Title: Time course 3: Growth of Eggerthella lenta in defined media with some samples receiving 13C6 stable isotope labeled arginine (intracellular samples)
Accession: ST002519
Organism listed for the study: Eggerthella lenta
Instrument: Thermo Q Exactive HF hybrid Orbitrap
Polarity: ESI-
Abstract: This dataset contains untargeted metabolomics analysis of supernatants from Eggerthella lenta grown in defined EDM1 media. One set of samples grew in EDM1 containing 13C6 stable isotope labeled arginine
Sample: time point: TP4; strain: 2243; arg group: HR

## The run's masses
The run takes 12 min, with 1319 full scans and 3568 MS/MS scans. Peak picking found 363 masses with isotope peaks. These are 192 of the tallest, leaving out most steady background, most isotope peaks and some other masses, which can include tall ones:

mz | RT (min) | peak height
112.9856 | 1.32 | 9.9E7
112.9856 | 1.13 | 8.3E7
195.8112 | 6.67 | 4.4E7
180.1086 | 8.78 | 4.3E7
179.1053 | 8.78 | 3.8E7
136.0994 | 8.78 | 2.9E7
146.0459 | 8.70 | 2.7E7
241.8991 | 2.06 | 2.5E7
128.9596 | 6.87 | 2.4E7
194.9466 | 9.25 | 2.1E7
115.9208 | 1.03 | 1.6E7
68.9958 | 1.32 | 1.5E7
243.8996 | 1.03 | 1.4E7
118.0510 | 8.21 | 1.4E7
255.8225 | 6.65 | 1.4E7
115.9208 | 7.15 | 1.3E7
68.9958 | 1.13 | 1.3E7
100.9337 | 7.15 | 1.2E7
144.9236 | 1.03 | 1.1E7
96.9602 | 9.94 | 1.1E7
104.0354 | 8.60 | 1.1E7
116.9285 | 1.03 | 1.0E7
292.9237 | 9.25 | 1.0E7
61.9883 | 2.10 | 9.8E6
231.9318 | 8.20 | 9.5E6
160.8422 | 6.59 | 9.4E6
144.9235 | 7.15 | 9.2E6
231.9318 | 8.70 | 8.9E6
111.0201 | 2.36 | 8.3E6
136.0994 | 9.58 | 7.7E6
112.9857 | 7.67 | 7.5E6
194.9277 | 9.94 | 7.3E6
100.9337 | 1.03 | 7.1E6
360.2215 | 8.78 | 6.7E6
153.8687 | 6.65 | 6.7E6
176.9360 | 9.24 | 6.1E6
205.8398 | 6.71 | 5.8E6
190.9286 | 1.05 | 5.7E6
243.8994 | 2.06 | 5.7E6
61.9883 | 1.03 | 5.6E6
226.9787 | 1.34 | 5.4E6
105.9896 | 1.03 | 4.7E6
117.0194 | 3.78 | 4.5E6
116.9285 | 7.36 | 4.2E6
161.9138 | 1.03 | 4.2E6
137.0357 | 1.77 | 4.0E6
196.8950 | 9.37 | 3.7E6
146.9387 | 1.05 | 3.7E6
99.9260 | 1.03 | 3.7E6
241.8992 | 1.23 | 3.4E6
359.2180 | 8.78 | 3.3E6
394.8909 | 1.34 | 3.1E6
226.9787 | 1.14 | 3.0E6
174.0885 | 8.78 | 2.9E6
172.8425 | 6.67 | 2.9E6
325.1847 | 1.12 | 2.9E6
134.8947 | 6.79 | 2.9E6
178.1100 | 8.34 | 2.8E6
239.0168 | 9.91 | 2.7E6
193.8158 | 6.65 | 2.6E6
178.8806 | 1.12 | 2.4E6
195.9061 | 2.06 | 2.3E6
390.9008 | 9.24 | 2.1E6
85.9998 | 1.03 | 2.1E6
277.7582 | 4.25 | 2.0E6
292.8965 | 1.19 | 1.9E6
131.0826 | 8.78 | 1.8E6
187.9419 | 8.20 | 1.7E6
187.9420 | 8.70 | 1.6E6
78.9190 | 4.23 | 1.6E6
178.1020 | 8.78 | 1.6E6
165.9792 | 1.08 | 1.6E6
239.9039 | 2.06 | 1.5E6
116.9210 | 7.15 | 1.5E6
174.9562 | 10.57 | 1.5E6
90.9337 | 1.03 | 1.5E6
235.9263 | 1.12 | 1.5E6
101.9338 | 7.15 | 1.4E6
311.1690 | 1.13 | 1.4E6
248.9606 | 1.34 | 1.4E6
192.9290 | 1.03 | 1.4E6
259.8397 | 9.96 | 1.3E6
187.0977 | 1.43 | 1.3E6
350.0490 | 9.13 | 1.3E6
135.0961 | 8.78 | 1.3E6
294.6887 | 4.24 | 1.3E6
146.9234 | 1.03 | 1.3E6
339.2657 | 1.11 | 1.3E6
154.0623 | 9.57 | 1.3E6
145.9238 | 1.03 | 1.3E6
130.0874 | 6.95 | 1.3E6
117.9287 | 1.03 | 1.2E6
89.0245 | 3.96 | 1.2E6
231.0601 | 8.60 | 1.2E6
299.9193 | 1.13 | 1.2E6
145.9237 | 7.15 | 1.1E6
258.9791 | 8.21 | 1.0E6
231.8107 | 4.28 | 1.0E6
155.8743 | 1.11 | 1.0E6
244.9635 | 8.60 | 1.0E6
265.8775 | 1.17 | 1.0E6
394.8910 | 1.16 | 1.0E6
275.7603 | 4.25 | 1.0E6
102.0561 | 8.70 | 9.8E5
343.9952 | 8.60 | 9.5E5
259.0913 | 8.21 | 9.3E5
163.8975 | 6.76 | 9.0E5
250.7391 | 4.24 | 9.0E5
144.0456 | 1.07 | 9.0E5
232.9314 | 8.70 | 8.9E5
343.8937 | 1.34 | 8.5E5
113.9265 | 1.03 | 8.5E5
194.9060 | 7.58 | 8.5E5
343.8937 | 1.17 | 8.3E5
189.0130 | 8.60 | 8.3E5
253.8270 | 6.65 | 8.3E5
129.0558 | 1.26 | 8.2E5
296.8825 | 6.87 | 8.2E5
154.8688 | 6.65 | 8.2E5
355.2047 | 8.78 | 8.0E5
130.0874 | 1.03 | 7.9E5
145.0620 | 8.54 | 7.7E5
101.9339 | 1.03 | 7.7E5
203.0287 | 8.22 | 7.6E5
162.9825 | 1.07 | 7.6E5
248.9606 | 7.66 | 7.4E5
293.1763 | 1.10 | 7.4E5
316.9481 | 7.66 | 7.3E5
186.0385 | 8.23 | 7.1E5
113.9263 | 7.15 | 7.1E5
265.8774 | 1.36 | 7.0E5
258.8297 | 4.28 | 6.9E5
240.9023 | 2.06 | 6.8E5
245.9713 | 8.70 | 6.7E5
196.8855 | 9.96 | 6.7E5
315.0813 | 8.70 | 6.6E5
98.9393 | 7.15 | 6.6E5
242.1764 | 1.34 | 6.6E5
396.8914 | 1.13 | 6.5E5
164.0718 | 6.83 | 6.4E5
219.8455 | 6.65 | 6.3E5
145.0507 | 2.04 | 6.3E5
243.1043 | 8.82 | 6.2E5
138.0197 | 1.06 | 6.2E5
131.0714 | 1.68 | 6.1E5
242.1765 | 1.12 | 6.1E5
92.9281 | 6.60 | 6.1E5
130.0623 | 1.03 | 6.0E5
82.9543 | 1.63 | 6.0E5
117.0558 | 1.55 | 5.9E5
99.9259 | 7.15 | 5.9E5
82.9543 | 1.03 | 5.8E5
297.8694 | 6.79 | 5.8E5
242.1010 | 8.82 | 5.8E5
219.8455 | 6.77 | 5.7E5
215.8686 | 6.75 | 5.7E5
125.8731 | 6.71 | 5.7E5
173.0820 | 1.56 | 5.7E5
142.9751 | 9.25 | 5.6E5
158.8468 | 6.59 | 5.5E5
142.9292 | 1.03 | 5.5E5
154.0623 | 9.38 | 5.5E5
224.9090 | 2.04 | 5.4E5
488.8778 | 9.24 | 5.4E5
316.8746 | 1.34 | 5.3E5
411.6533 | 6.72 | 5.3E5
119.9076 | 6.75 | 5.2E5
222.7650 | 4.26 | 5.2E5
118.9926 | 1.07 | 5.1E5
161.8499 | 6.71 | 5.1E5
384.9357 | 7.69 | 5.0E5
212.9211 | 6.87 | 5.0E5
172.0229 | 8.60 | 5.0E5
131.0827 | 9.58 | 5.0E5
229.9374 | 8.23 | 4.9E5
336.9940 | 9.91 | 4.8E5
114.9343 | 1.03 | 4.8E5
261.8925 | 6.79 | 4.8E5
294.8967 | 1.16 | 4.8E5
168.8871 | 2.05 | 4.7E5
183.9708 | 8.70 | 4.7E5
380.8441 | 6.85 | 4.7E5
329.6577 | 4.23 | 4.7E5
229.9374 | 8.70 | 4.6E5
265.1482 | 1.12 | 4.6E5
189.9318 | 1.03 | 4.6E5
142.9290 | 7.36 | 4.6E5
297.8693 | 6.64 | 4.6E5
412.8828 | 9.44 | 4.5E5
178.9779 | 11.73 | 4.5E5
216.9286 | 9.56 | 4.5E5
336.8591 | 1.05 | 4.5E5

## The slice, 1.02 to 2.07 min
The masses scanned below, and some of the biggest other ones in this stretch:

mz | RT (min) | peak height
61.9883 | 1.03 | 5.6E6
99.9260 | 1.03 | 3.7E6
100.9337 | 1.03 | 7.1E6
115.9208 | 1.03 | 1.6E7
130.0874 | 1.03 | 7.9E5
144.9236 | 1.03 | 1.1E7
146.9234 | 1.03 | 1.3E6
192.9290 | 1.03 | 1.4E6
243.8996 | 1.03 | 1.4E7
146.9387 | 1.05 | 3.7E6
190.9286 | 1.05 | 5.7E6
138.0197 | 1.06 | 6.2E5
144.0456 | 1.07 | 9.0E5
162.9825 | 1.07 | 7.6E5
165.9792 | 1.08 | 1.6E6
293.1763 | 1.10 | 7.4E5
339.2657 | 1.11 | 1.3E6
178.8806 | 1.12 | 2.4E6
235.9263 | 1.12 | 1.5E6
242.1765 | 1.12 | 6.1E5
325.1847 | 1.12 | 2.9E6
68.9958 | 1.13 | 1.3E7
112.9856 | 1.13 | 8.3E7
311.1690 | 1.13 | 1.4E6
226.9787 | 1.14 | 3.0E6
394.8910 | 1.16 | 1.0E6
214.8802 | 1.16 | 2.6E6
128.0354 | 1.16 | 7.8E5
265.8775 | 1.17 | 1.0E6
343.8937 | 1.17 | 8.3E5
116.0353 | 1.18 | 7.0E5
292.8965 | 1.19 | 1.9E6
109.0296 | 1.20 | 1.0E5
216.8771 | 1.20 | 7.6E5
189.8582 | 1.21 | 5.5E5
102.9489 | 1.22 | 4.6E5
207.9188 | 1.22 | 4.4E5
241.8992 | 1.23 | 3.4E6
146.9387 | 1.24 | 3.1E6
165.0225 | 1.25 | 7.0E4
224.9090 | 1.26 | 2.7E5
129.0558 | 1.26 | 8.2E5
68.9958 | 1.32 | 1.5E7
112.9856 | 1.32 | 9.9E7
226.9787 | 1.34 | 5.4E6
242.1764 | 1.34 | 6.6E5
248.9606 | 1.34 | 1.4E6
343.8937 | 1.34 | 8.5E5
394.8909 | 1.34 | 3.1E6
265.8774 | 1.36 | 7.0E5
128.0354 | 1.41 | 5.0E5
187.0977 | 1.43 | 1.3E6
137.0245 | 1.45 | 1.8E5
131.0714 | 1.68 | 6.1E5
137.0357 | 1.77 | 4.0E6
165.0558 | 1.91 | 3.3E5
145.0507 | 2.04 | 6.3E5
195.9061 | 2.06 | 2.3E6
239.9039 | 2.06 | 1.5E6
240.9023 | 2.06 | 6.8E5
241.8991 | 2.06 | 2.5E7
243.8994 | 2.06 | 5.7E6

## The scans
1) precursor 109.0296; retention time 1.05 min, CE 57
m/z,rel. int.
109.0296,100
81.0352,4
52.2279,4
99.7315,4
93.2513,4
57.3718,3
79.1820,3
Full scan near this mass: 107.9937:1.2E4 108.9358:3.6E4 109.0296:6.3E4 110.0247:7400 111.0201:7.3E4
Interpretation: Composition C6H5O2-; not identified further. A better scan would help confirm this.

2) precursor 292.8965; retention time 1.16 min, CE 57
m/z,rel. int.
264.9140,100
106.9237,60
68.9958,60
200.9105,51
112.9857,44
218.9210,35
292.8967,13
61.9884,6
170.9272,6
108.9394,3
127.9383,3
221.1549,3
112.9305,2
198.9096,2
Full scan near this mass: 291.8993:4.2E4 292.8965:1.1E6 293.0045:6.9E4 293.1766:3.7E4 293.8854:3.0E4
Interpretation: Likely inorganic or metal-containing ion.

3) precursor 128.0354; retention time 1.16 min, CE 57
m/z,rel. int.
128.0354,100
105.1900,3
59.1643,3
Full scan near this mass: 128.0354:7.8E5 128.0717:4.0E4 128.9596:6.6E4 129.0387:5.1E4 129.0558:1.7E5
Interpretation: Composition C5H6NO3-; not identified further. A better scan would help confirm this.

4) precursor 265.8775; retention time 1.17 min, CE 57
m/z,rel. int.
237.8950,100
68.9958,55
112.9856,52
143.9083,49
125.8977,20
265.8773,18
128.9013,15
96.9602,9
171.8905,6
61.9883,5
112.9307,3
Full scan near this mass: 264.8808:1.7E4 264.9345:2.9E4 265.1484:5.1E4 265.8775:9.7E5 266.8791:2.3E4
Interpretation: Likely inorganic or metal-containing ion.

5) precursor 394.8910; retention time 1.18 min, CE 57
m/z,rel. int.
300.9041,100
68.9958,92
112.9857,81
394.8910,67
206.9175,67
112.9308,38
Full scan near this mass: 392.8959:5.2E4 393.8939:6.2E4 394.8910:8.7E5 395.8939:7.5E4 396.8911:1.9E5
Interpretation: Likely inorganic or metal-containing ion.

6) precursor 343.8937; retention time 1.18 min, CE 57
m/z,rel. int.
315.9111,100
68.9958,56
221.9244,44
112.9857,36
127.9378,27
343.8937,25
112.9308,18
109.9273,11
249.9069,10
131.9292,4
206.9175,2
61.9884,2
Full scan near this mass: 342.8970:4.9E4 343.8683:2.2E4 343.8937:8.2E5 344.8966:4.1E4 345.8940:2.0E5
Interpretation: Likely inorganic or metal-containing ion.

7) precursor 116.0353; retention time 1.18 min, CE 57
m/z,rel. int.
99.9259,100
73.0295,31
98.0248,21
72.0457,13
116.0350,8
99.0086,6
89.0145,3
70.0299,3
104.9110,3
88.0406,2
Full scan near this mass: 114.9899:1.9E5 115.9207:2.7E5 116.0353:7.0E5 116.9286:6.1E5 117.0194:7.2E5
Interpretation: Fragments: 99.0086 C4H3O3-, 98.0248 C4H4NO2-, 73.0295 C3H5O2-, 72.0457 C3H6NO-. Composition C4H6NO3-; not identified further. Some main peaks are unassigned, so the spectrum may be mixed.

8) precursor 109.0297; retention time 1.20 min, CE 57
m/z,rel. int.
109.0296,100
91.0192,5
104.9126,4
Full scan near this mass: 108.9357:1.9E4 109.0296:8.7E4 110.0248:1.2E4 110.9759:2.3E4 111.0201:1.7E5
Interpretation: Likely formula C6H6O2 ([M-H]-, ion C6H5O2-).
Structure candidates for C6H6O2 [M-H]-, most likely first: Catechol, Oc1ccccc1O, p=15%; 5-hydroxycyclohexa-2,4-dien-1-one, O=C1C=CC=C(O)C1, p=3%; not listed, p=82%

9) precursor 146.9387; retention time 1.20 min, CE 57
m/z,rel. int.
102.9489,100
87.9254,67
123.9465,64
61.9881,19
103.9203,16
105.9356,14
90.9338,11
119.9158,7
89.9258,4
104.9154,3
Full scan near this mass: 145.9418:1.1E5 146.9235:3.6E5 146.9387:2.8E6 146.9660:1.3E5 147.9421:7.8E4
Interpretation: Likely inorganic or metal-containing ion.

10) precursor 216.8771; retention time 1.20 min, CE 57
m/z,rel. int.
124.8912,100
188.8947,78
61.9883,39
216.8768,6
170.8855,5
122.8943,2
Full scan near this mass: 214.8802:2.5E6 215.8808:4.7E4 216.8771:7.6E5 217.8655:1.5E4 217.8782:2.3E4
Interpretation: Likely inorganic or metal-containing ion.

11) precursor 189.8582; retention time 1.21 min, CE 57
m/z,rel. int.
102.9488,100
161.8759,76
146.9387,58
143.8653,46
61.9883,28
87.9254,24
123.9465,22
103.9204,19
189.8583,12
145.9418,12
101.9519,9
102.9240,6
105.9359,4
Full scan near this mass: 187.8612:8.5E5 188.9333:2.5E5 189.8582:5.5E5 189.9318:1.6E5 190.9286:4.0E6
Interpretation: Likely inorganic or metal-containing ion.

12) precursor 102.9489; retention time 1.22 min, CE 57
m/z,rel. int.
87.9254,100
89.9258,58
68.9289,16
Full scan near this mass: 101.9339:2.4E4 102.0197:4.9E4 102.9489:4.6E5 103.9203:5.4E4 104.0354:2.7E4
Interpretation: Likely inorganic or metal-containing ion. A better scan would help confirm this.

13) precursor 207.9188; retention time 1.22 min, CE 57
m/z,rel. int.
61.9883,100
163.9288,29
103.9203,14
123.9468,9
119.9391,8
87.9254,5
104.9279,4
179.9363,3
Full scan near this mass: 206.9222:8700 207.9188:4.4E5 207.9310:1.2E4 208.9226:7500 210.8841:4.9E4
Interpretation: Likely inorganic or metal-containing ion.

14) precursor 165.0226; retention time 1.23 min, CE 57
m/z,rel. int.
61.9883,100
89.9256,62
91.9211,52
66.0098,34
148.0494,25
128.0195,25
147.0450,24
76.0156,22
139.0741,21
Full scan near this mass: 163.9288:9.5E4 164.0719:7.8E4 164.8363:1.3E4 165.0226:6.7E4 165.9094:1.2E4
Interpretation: Likely inorganic or metal-containing ion. A better scan would help confirm this.

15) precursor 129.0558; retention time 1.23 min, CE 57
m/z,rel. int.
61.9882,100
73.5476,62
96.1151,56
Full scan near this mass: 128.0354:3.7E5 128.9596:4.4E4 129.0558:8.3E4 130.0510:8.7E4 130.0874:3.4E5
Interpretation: Composition C6H9O3-; not identified further. A better scan would help confirm this. Some main peaks are unassigned, so the spectrum may be mixed. The spectrum may be mixed.

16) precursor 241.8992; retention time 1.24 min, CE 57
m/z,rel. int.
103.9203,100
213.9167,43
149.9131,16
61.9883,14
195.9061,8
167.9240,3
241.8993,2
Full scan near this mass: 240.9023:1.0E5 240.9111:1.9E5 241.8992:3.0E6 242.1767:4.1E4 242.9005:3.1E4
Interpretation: Likely inorganic or metal-containing ion.

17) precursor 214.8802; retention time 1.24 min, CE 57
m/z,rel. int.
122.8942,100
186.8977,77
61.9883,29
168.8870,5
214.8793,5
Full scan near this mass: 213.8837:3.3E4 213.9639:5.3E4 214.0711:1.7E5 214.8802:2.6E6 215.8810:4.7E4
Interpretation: Likely inorganic or metal-containing ion.

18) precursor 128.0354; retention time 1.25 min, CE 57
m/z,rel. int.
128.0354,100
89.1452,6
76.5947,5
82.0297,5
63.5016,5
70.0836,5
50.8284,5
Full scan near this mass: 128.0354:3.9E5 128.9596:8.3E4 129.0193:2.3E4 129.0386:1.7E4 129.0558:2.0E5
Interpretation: Composition C5H6NO3-; not identified further. A better scan would help confirm this.

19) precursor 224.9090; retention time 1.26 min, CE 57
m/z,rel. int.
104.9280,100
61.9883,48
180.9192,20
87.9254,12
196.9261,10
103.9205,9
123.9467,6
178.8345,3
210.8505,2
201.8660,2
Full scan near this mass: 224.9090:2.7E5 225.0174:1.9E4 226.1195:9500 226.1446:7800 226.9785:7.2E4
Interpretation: Likely inorganic or metal-containing ion.

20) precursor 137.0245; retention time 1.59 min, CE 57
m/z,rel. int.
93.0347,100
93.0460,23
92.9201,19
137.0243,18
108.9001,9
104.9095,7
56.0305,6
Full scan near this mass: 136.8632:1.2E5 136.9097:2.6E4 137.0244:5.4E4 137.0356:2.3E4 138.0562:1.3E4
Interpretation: Composition C7H5O3-; not identified further.

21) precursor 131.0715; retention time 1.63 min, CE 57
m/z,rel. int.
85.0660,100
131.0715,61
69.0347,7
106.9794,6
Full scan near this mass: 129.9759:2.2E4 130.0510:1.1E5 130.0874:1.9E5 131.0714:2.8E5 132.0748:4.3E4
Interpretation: Fragments: 85.0660 C5H9O-, 69.0347 C4H5O-. Composition C6H11O3-; not identified further.

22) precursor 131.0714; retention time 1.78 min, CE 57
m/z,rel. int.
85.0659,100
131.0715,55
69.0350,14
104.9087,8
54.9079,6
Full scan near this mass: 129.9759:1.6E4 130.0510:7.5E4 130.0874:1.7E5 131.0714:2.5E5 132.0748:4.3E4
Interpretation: Peaks explained: 85.0659 C5H9O-, 69.0350 C4H5O-. Composition C6H11O3-; not identified further.

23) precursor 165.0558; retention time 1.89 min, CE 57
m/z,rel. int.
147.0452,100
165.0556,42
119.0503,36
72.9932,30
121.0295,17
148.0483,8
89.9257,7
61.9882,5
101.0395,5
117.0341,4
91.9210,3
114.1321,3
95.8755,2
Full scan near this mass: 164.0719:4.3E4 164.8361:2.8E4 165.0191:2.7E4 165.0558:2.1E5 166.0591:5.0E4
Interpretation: Assigned ions: 147.0452 C9H7O2-, 121.0295 C7H5O2-, 119.0503 C8H7O-, 101.0395 C8H5-, 72.9932 C2HO3-. Composition C9H9O3-; not identified further.

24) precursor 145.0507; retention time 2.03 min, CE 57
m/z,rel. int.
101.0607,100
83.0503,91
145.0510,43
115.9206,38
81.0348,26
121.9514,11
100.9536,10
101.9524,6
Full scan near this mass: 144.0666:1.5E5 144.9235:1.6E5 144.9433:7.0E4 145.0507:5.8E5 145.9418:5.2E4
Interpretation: Fragment formulas: 101.0607 C5H9O2-, 83.0503 C5H7O-, 81.0348 C5H5O-. Composition C6H9O4-; not identified further. Class: Fatty Acyls.

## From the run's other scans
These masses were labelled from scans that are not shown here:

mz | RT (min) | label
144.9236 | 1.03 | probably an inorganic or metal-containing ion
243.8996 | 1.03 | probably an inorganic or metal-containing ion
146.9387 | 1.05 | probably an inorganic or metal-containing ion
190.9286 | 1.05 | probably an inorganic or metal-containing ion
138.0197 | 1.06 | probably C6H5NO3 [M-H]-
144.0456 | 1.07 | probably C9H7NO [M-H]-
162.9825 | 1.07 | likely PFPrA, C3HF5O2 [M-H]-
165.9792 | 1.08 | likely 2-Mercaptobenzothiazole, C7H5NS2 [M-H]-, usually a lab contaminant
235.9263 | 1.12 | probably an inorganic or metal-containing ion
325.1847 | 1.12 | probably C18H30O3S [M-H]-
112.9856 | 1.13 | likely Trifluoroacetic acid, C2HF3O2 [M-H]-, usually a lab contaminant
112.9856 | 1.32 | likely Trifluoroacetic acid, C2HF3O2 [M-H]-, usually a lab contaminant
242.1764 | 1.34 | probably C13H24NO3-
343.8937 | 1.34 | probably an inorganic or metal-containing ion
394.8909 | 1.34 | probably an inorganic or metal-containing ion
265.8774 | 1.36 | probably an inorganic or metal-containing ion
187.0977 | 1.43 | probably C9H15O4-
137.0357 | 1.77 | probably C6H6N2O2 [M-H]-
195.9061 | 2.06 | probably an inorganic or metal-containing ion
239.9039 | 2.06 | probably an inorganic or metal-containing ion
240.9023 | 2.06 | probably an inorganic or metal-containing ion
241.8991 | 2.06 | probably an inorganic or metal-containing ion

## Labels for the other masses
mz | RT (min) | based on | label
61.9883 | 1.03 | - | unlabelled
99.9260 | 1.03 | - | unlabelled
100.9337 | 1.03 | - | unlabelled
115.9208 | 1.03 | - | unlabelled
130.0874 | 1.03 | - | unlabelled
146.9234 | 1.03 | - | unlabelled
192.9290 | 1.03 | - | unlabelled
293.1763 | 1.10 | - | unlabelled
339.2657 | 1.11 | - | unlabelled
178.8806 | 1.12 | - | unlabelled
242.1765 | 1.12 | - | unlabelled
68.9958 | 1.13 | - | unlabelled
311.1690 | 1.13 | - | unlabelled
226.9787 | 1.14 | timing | probably [2M-H]- of the molecule that gives 112.9856 (likely Trifluoroacetic acid), usually a lab contaminant
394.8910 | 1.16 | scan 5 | probably an inorganic or metal-containing ion
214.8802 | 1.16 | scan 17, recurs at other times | probably an inorganic or metal-containing ion (perhaps background, or a peak's tail)
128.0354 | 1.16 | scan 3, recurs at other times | probably C5H6NO3- (perhaps background, or a peak's tail)
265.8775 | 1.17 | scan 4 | probably an inorganic or metal-containing ion
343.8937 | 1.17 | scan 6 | probably an inorganic or metal-containing ion
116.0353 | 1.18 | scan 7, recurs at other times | probably C4H6NO3- (the spectrum may be mixed) (perhaps background, or a peak's tail)
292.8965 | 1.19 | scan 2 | probably an inorganic or metal-containing ion
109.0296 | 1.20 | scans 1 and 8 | probably C6H6O2 [M-H]-
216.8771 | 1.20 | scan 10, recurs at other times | probably an inorganic or metal-containing ion (perhaps background, or a peak's tail)
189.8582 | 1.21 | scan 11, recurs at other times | probably an inorganic or metal-containing ion (perhaps background, or a peak's tail)
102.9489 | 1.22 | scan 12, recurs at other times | probably an inorganic or metal-containing ion (perhaps background, or a peak's tail)
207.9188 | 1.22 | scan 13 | probably an inorganic or metal-containing ion
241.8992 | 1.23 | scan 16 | probably an inorganic or metal-containing ion
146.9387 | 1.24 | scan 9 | probably an inorganic or metal-containing ion
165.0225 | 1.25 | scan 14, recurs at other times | probably an inorganic or metal-containing ion (perhaps background, or a peak's tail)
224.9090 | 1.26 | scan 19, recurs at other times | probably an inorganic or metal-containing ion (perhaps background, or a peak's tail)
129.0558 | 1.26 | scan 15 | probably C6H9O3- (the spectrum may be mixed)
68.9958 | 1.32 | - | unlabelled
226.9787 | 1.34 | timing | probably [2M-H]- of the molecule that gives 112.9856 (likely Trifluoroacetic acid), usually a lab contaminant
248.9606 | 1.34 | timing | probably [2M+Na-2H]- of the molecule that gives 112.9856 (likely Trifluoroacetic acid), usually a lab contaminant
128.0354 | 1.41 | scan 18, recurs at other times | probably C5H6NO3- (perhaps background, or a peak's tail)
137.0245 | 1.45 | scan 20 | C7H5O3-
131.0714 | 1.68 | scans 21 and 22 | C6H11O3-
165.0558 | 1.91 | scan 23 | C9H9O3-
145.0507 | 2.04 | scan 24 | C6H9O4-
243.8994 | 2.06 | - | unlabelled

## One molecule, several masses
- At 1.13 min, 2 masses probably come from one molecule, likely Trifluoroacetic acid (C2HF3O2), usually a lab contaminant: 112.9856 [M-H]- and 226.9787 [2M-H]-.
- At 1.32 min, 3 masses probably come from one molecule, likely Trifluoroacetic acid (C2HF3O2), usually a lab contaminant: 112.9856 [M-H]-, 226.9787 [2M-H]- and 248.9606 [2M+Na-2H]-.